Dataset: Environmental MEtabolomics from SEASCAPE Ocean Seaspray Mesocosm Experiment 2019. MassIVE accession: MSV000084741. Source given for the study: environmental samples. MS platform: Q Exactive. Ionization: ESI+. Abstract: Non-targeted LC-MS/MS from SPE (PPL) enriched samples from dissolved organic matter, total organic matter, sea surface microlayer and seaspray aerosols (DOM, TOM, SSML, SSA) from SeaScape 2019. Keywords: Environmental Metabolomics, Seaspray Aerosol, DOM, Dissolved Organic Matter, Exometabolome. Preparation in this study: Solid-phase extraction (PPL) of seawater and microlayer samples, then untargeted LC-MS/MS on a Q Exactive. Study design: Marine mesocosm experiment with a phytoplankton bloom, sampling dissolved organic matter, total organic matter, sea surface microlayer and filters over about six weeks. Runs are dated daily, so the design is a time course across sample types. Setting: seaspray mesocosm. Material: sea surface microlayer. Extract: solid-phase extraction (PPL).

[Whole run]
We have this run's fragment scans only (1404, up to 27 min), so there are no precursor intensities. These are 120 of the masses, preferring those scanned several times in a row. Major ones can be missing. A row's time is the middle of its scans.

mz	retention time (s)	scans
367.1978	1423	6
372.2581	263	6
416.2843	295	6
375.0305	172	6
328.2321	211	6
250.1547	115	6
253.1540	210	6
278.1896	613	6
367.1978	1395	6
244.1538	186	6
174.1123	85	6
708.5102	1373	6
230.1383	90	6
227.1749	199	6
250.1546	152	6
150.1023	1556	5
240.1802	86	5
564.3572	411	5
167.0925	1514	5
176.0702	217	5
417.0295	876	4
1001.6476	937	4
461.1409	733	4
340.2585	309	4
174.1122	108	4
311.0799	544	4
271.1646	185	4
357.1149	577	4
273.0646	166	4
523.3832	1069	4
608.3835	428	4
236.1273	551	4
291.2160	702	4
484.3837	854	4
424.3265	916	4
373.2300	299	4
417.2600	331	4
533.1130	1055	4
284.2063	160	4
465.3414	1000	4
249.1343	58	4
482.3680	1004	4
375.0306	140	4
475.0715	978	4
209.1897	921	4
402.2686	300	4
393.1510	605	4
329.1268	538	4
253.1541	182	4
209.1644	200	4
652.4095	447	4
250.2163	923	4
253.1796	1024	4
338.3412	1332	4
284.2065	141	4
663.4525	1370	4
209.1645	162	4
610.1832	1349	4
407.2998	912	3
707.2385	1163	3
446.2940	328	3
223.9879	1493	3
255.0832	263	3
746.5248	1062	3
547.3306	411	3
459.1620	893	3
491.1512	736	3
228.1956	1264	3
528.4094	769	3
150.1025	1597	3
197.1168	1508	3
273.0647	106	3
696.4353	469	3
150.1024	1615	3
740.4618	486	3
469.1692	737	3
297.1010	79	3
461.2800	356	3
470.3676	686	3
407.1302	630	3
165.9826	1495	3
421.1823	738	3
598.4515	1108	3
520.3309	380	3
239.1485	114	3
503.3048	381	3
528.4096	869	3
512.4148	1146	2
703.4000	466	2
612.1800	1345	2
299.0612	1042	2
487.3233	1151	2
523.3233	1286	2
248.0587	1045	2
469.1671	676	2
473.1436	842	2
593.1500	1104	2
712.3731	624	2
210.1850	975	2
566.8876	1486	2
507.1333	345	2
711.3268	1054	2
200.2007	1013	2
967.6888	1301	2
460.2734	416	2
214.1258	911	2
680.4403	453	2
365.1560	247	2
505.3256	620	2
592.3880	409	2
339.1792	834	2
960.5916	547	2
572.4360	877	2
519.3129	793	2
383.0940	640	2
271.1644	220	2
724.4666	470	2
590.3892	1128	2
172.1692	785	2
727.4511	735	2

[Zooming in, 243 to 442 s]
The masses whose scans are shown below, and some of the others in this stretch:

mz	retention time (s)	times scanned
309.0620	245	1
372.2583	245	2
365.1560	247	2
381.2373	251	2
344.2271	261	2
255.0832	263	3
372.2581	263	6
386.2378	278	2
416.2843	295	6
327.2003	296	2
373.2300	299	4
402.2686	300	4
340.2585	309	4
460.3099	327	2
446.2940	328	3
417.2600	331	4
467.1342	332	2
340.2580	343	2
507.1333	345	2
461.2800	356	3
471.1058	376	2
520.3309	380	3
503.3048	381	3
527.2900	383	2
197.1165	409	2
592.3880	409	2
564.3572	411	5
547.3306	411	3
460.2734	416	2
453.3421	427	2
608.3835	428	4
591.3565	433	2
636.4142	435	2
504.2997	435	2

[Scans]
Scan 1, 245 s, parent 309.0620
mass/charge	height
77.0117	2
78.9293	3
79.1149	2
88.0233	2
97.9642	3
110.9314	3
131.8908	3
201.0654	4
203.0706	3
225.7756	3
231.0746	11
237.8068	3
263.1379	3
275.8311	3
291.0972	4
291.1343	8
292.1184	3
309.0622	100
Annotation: Ion formula probably C9H20NaO6P2+. This ion alone may not settle the call.

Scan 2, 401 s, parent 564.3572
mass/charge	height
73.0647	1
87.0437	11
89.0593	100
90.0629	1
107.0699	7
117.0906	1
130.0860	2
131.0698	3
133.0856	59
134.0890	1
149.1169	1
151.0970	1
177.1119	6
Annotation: Tentative: dodecaethylene glycol (C24H50O13, [M+NH4]+), OCCOCCOCCOCCOCCOCCOCCOCCOCCOCCOCCOCCO, or a close isomer.
Fragment ions: 73.0647 = C4H9O+; 87.0437 = C4H7O2+; 89.0593 = C4H9O2+; 117.0906 = C6H13O2+; 131.0698 = C6H11O3+; 133.0856 = C6H13O3+; 177.1119 = C8H17O4+

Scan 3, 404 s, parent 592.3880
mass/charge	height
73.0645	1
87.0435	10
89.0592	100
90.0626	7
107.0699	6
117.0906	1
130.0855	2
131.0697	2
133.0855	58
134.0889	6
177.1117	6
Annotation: Likely formula C26H54O13 ([M+NH4]+, ion C26H58NO13+). (p = 0.76).
Chance of each structure for C26H54O13 [M+NH4]+: 0.43 CCOCCOCCOCCOCCOCCOCCOCCOCCOCCOCCOCCOCCO; 0.05 OCCOCCOCCOCCOCCOCCCCOCCOCCOCCOCCOCCOCCO; 0.52 something else
Fragment ions: 87.0435 = C4H7O2+; 89.0592 = C4H9O2+; 107.0699 = C4H11O3+; 133.0855 = C6H13O3+; 177.1117 = C8H17O4+

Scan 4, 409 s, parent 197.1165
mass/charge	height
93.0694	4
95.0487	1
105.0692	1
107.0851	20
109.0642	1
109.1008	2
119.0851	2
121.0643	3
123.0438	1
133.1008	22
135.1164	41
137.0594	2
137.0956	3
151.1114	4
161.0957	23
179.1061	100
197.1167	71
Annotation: [M+H]+, C11H16O3, O=C1C=C2C(C)(C)CC(O)CC2(C)O1, Loliolide [level 2].
Fragment ions: 93.0694 = C7H9+; 95.0487 = C6H7O+; 105.0692 = C8H9+; 107.0851 = C8H11+; 109.0642 = C7H9O+; 109.1008 = C8H13+; 119.0851 = C9H11+; 121.0643 = C8H9O+; 123.0438 = C7H7O2+; 133.1008 = C10H13+; 135.1164 = C10H15+; 137.0594 = C8H9O2+; 137.0956 = C9H13O+; 151.1114 = C10H15O+; 161.0957 = C11H13O+; 179.1061 = C11H15O2+; 197.1167 = precursor

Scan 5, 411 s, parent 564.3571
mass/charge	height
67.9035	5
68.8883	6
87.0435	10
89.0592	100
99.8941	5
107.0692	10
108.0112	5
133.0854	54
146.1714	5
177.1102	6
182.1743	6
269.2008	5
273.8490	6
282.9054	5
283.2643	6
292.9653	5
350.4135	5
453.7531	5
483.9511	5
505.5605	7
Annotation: Tentatively dodecaethylene glycol, OCCOCCOCCOCCOCCOCCOCCOCCOCCOCCOCCOCCO (C24H50O13, [M+NH4]+). A better scan would help confirm this. (p = 0.53).
Chance of each structure for C24H50O13 [M+NH4]+: 0.53 dodecaethylene glycol, OCCOCCOCCOCCOCCOCCOCCOCCOCCOCCOCCOCCO; 0.47 something else
Fragment ions: 87.0435 = C4H7O2+; 89.0592 = C4H9O2+; 107.0692 = C4H11O3+; 133.0854 = C6H13O3+

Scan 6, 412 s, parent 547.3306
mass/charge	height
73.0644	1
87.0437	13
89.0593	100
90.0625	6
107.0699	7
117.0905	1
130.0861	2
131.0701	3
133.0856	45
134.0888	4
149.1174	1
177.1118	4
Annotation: Elutes with scan 2, and the two masses fit one molecule, C24H50O13, as [M+NH4]+ there and [M+H]+ here. [M+H]+ of C24H50O13, probably dodecaethylene glycol, OCCOCCOCCOCCOCCOCCOCCOCCOCCOCCOCCOCCO. (p = 0.84).
Chance of each structure for C24H50O13 [M+H]+: 0.84 dodecaethylene glycol, OCCOCCOCCOCCOCCOCCOCCOCCOCCOCCOCCOCCO; 0.16 something else
Fragment ions: 87.0437 = C4H7O2+; 89.0593 = C4H9O2+ (*CCOCCO); 107.0699 = C4H11O3+ (*OCCOCCO); 133.0856 = C6H13O3+ (*CCOCCOCCO)

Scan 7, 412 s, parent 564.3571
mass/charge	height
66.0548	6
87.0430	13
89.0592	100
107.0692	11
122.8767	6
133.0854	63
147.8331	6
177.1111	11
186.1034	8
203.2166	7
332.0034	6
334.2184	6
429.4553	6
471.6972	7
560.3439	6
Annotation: Elutes with scan 6, and the two masses fit one molecule, C24H50O13, as [M+H]+ there and [M+NH4]+ here. dodecaethylene glycol, OCCOCCOCCOCCOCCOCCOCCOCCOCCOCCOCCOCCO; C24H50O13, [M+NH4]+. No standard was run. (p = 0.93).
Chance of each structure for C24H50O13 [M+NH4]+: 0.93 dodecaethylene glycol, OCCOCCOCCOCCOCCOCCOCCOCCOCCOCCOCCOCCO; 0.07 something else
Fragment ions: 87.0430 = C4H7O2+; 89.0592 = C4H9O2+ (*CCOCCO); 107.0692 = C4H11O3+ (*OCCOCCO); 133.0854 = C6H13O3+ (*CCOCCOCCO); 177.1111 = C8H17O4+ (*CCOCCOCCOCCO)

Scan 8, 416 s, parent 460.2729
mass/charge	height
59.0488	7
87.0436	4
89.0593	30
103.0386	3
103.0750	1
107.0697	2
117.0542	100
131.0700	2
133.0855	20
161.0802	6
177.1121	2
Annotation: [M+NH4]+ of C19H38O11, probably COC(=O)COCCOCCOCCOCCOCCOCCOCCOCCO. (p = 0.74). Class: Carboxylic acids and derivatives.
Chance of each structure for C19H38O11 [M+NH4]+: 0.74 COC(=O)COCCOCCOCCOCCOCCOCCOCCOCCO; 0.05 O=C(O)CCOCCOCCOCCOCCOCCOCCOCCOCCO; 0.21 something else
Fragment ions: 59.0488 = C3H7O+; 89.0593 = C4H9O2+ (*CCOCCO); 117.0542 = C5H9O3+; 133.0855 = C6H13O3+ (*CCOCCOCCO); 161.0802 = C7H13O4+

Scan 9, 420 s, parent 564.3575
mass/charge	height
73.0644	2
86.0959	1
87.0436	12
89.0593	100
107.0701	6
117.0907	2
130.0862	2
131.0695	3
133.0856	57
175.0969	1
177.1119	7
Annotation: Comes out with scan 6, and the two masses fit one molecule, C24H50O13, as [M+H]+ there and [M+NH4]+ here. Formula C24H50O13, ion [M+NH4]+. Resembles dodecaethylene glycol (OCCOCCOCCOCCOCCOCCOCCOCCOCCOCCOCCOCCO) but not peak for peak; possibly an isomer.
Fragment ions: 73.0644 = C4H9O+; 87.0436 = C4H7O2+; 89.0593 = C4H9O2+; 117.0907 = C6H13O2+; 131.0695 = C6H11O3+; 133.0856 = C6H13O3+; 175.0969 = C8H15O4+; 177.1119 = C8H17O4+

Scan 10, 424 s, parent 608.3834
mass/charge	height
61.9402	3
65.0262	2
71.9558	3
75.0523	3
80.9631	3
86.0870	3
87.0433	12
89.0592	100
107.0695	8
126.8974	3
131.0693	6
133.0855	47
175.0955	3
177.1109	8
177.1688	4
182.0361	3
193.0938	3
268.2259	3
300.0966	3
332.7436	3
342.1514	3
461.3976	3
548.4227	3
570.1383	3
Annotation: HO-PEG13-OH, OCCOCCOCCOCCOCCOCCOCCOCCOCCOCCOCCOCCOCCO; C26H54O14, [M+NH4]+. No standard was run. (p = 0.94).
Chance of each structure for C26H54O14 [M+NH4]+: 0.94 HO-PEG13-OH, OCCOCCOCCOCCOCCOCCOCCOCCOCCOCCOCCOCCOCCO; 0.06 something else
Fragment ions: 87.0433 = C4H7O2+; 89.0592 = C4H9O2+ (*CCOCCO); 107.0695 = C4H11O3+ (*OCCOCCO); 131.0693 = C6H11O3+; 133.0855 = C6H13O3+ (*CCOCCOCCO); 177.1109 = C8H17O4+ (*CCOCCOCCOCCO)

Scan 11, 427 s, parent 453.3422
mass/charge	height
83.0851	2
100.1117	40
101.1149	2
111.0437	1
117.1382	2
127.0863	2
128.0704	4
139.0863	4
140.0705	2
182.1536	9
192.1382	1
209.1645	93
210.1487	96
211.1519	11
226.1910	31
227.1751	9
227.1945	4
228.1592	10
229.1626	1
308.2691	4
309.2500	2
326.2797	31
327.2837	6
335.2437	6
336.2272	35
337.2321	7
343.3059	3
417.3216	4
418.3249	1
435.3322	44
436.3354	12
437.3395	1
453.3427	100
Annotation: Ion formula C24H45N4O4+; adduct and structure open. (p = 1.00).
Fragment ions: 100.1117 = C6H14N+; 128.0704 = C6H10NO2+; 182.1536 = C11H20NO+; 209.1645 = C12H21N2O+; 210.1487 = C12H20NO2+; 226.1910 = C12H24N3O+; 227.1751 = C12H23N2O2+; 228.1592 = C12H22NO3+; 326.2797 = C18H36N3O2+; 335.2437 = C18H31N4O2+; 336.2272 = C18H30N3O3+; 435.3322 = C24H43N4O3+; 453.3427 = precursor

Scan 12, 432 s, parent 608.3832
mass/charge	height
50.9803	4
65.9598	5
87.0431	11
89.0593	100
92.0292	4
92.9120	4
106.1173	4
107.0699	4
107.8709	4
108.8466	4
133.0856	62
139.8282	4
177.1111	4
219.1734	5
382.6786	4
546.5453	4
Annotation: HO-PEG13-OH, OCCOCCOCCOCCOCCOCCOCCOCCOCCOCCOCCOCCOCCO; C26H54O14, [M+NH4]+. No standard was run. (p = 0.94).
Chance of each structure for C26H54O14 [M+NH4]+: 0.94 HO-PEG13-OH, OCCOCCOCCOCCOCCOCCOCCOCCOCCOCCOCCOCCOCCO; 0.06 something else
Fragment ions: 87.0431 = C4H7O2+; 89.0593 = C4H9O2+ (*CCOCCO); 133.0856 = C6H13O3+ (*CCOCCOCCO); 177.1111 = C8H17O4+ (*CCOCCOCCOCCO); 219.1734 = C15H23O+

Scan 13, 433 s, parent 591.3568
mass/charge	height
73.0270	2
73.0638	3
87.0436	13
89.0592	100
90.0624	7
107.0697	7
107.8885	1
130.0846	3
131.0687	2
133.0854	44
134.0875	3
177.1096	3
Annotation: Appears at about the same time as scan 10, and the two masses fit one molecule, C26H54O14, as [M+NH4]+ there and [M+H]+ here. Tentative: HO-PEG13-OH (C26H54O14, [M+H]+), OCCOCCOCCOCCOCCOCCOCCOCCOCCOCCOCCOCCOCCO, or a close isomer.
Fragment ions: 87.0436 = C4H7O2+; 89.0592 = C4H9O2+; 133.0854 = C6H13O3+

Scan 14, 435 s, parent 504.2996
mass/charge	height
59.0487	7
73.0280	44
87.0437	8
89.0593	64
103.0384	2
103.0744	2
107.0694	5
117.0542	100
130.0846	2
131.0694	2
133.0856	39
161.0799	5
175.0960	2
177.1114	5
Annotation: [M+NH4]+ of C21H42O12, probably COC(=O)COCCOCCOCCOCCOCCOCCOCCOCCOCCO. (p = 0.77). Class: Carboxylic acids and derivatives.
Chance of each structure for C21H42O12 [M+NH4]+: 0.77 COC(=O)COCCOCCOCCOCCOCCOCCOCCOCCOCCO; 0.23 something else
Fragment ions: 59.0487 = C3H7O+; 73.0280 = C3H5O2+; 87.0437 = C4H7O2+; 89.0593 = C4H9O2+ (*CCOCCO); 107.0694 = C4H11O3+; 117.0542 = C5H9O3+; 133.0856 = C6H13O3+ (*CCOCCOCCO); 161.0799 = C7H13O4+; 177.1114 = C8H17O4+ (*CCOCCOCCOCCO)

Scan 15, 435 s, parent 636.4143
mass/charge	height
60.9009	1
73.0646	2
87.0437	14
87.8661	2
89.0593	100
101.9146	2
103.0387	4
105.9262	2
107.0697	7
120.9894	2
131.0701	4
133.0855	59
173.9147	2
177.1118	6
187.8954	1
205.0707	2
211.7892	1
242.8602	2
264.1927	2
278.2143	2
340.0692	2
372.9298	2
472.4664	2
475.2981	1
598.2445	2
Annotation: Likely formula C28H58O14 ([M+NH4]+, ion C28H62NO14+). (p = 0.92).
Chance of each structure for C28H58O14 [M+NH4]+: 0.19 CCOCCOCCOCCOCCOCCOCCOCCOCCOCCOCCOCCOCCOCCO; 0.13 OCCOCCOCCOCCOCCOCCOCCCCOCCOCCOCCOCCOCCOCCO (in silico); 0.68 something else
Fragment ions: 87.0437 = C4H7O2+; 89.0593 = C4H9O2+; 103.0387 = C4H7O3+; 107.0697 = C4H11O3+; 131.0701 = C6H11O3+; 133.0855 = C6H13O3+; 177.1118 = C8H17O4+

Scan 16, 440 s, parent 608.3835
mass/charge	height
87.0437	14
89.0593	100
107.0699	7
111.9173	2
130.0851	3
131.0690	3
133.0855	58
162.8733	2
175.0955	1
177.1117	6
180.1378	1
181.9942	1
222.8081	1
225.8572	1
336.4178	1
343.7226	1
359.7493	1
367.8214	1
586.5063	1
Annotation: HO-PEG13-OH, OCCOCCOCCOCCOCCOCCOCCOCCOCCOCCOCCOCCOCCO; C26H54O14, [M+NH4]+. No standard was run. (p = 0.96).
Chance of each structure for C26H54O14 [M+NH4]+: 0.96 HO-PEG13-OH, OCCOCCOCCOCCOCCOCCOCCOCCOCCOCCOCCOCCOCCO; 0.04 something else
Fragment ions: 87.0437 = C4H7O2+; 89.0593 = C4H9O2+ (*CCOCCO); 107.0699 = C4H11O3+ (*OCCOCCO); 133.0855 = C6H13O3+ (*CCOCCOCCO); 177.1117 = C8H17O4+ (*CCOCCOCCOCCO)

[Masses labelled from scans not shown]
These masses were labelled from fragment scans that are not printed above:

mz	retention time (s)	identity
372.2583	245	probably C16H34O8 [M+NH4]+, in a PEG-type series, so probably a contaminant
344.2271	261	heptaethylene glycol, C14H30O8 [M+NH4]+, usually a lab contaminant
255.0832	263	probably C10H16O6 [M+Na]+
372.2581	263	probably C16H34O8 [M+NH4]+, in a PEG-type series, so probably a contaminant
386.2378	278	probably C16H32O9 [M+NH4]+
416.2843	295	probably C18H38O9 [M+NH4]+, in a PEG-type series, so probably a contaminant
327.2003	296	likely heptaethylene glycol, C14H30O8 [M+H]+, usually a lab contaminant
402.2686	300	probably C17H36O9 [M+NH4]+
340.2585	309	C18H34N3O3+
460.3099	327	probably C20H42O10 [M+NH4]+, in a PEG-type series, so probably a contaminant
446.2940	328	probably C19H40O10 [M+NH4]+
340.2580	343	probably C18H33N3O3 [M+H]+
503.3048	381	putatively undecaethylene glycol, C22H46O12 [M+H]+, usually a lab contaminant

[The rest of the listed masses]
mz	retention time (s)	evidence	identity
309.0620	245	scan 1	tentatively C9H20NaO6P2+
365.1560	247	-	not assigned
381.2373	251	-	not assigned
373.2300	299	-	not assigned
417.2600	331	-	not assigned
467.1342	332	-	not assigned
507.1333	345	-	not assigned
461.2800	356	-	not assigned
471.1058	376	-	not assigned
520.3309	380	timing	probably [M+NH4]+ of the molecule that gives 503.3048 (putatively undecaethylene glycol), usually a lab contaminant
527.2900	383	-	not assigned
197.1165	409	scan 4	putatively Loliolide, C11H16O3 [M+H]+
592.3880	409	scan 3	probably C26H54O13 [M+NH4]+
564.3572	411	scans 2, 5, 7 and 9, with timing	probably [M+NH4]+ of the molecule that gives 547.3306 (likely dodecaethylene glycol), usually a lab contaminant
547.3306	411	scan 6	likely dodecaethylene glycol, C24H50O13 [M+H]+, usually a lab contaminant
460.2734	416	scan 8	likely COC(=O)COCCOCCOCCOCCOCCOCCOCCOCCO, C19H38O11 [M+NH4]+, usually a lab contaminant
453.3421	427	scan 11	C24H45N4O4+
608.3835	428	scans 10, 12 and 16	HO-PEG13-OH, C26H54O14 [M+NH4]+, usually a lab contaminant
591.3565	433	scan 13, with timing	probably [M+H]+ of the molecule that gives 608.3835 (HO-PEG13-OH), usually a lab contaminant
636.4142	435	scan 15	probably C28H58O14 [M+NH4]+
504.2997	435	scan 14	likely COC(=O)COCCOCCOCCOCCOCCOCCOCCOCCOCCO, C21H42O12 [M+NH4]+, usually a lab contaminant

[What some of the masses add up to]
- At 381 s, 2 masses probably come from one molecule, putatively undecaethylene glycol (C22H46O12), usually a lab contaminant: 503.3048 [M+H]+ and 520.3309 [M+NH4]+.
- At 411 s, 2 masses probably come from one molecule, likely dodecaethylene glycol (C24H50O13), usually a lab contaminant: 547.3306 [M+H]+ and 564.3572 [M+NH4]+.
- At 428 s, 2 masses probably come from one molecule, HO-PEG13-OH (C26H54O14), usually a lab contaminant: 608.3835 [M+NH4]+ and 591.3565 [M+H]+.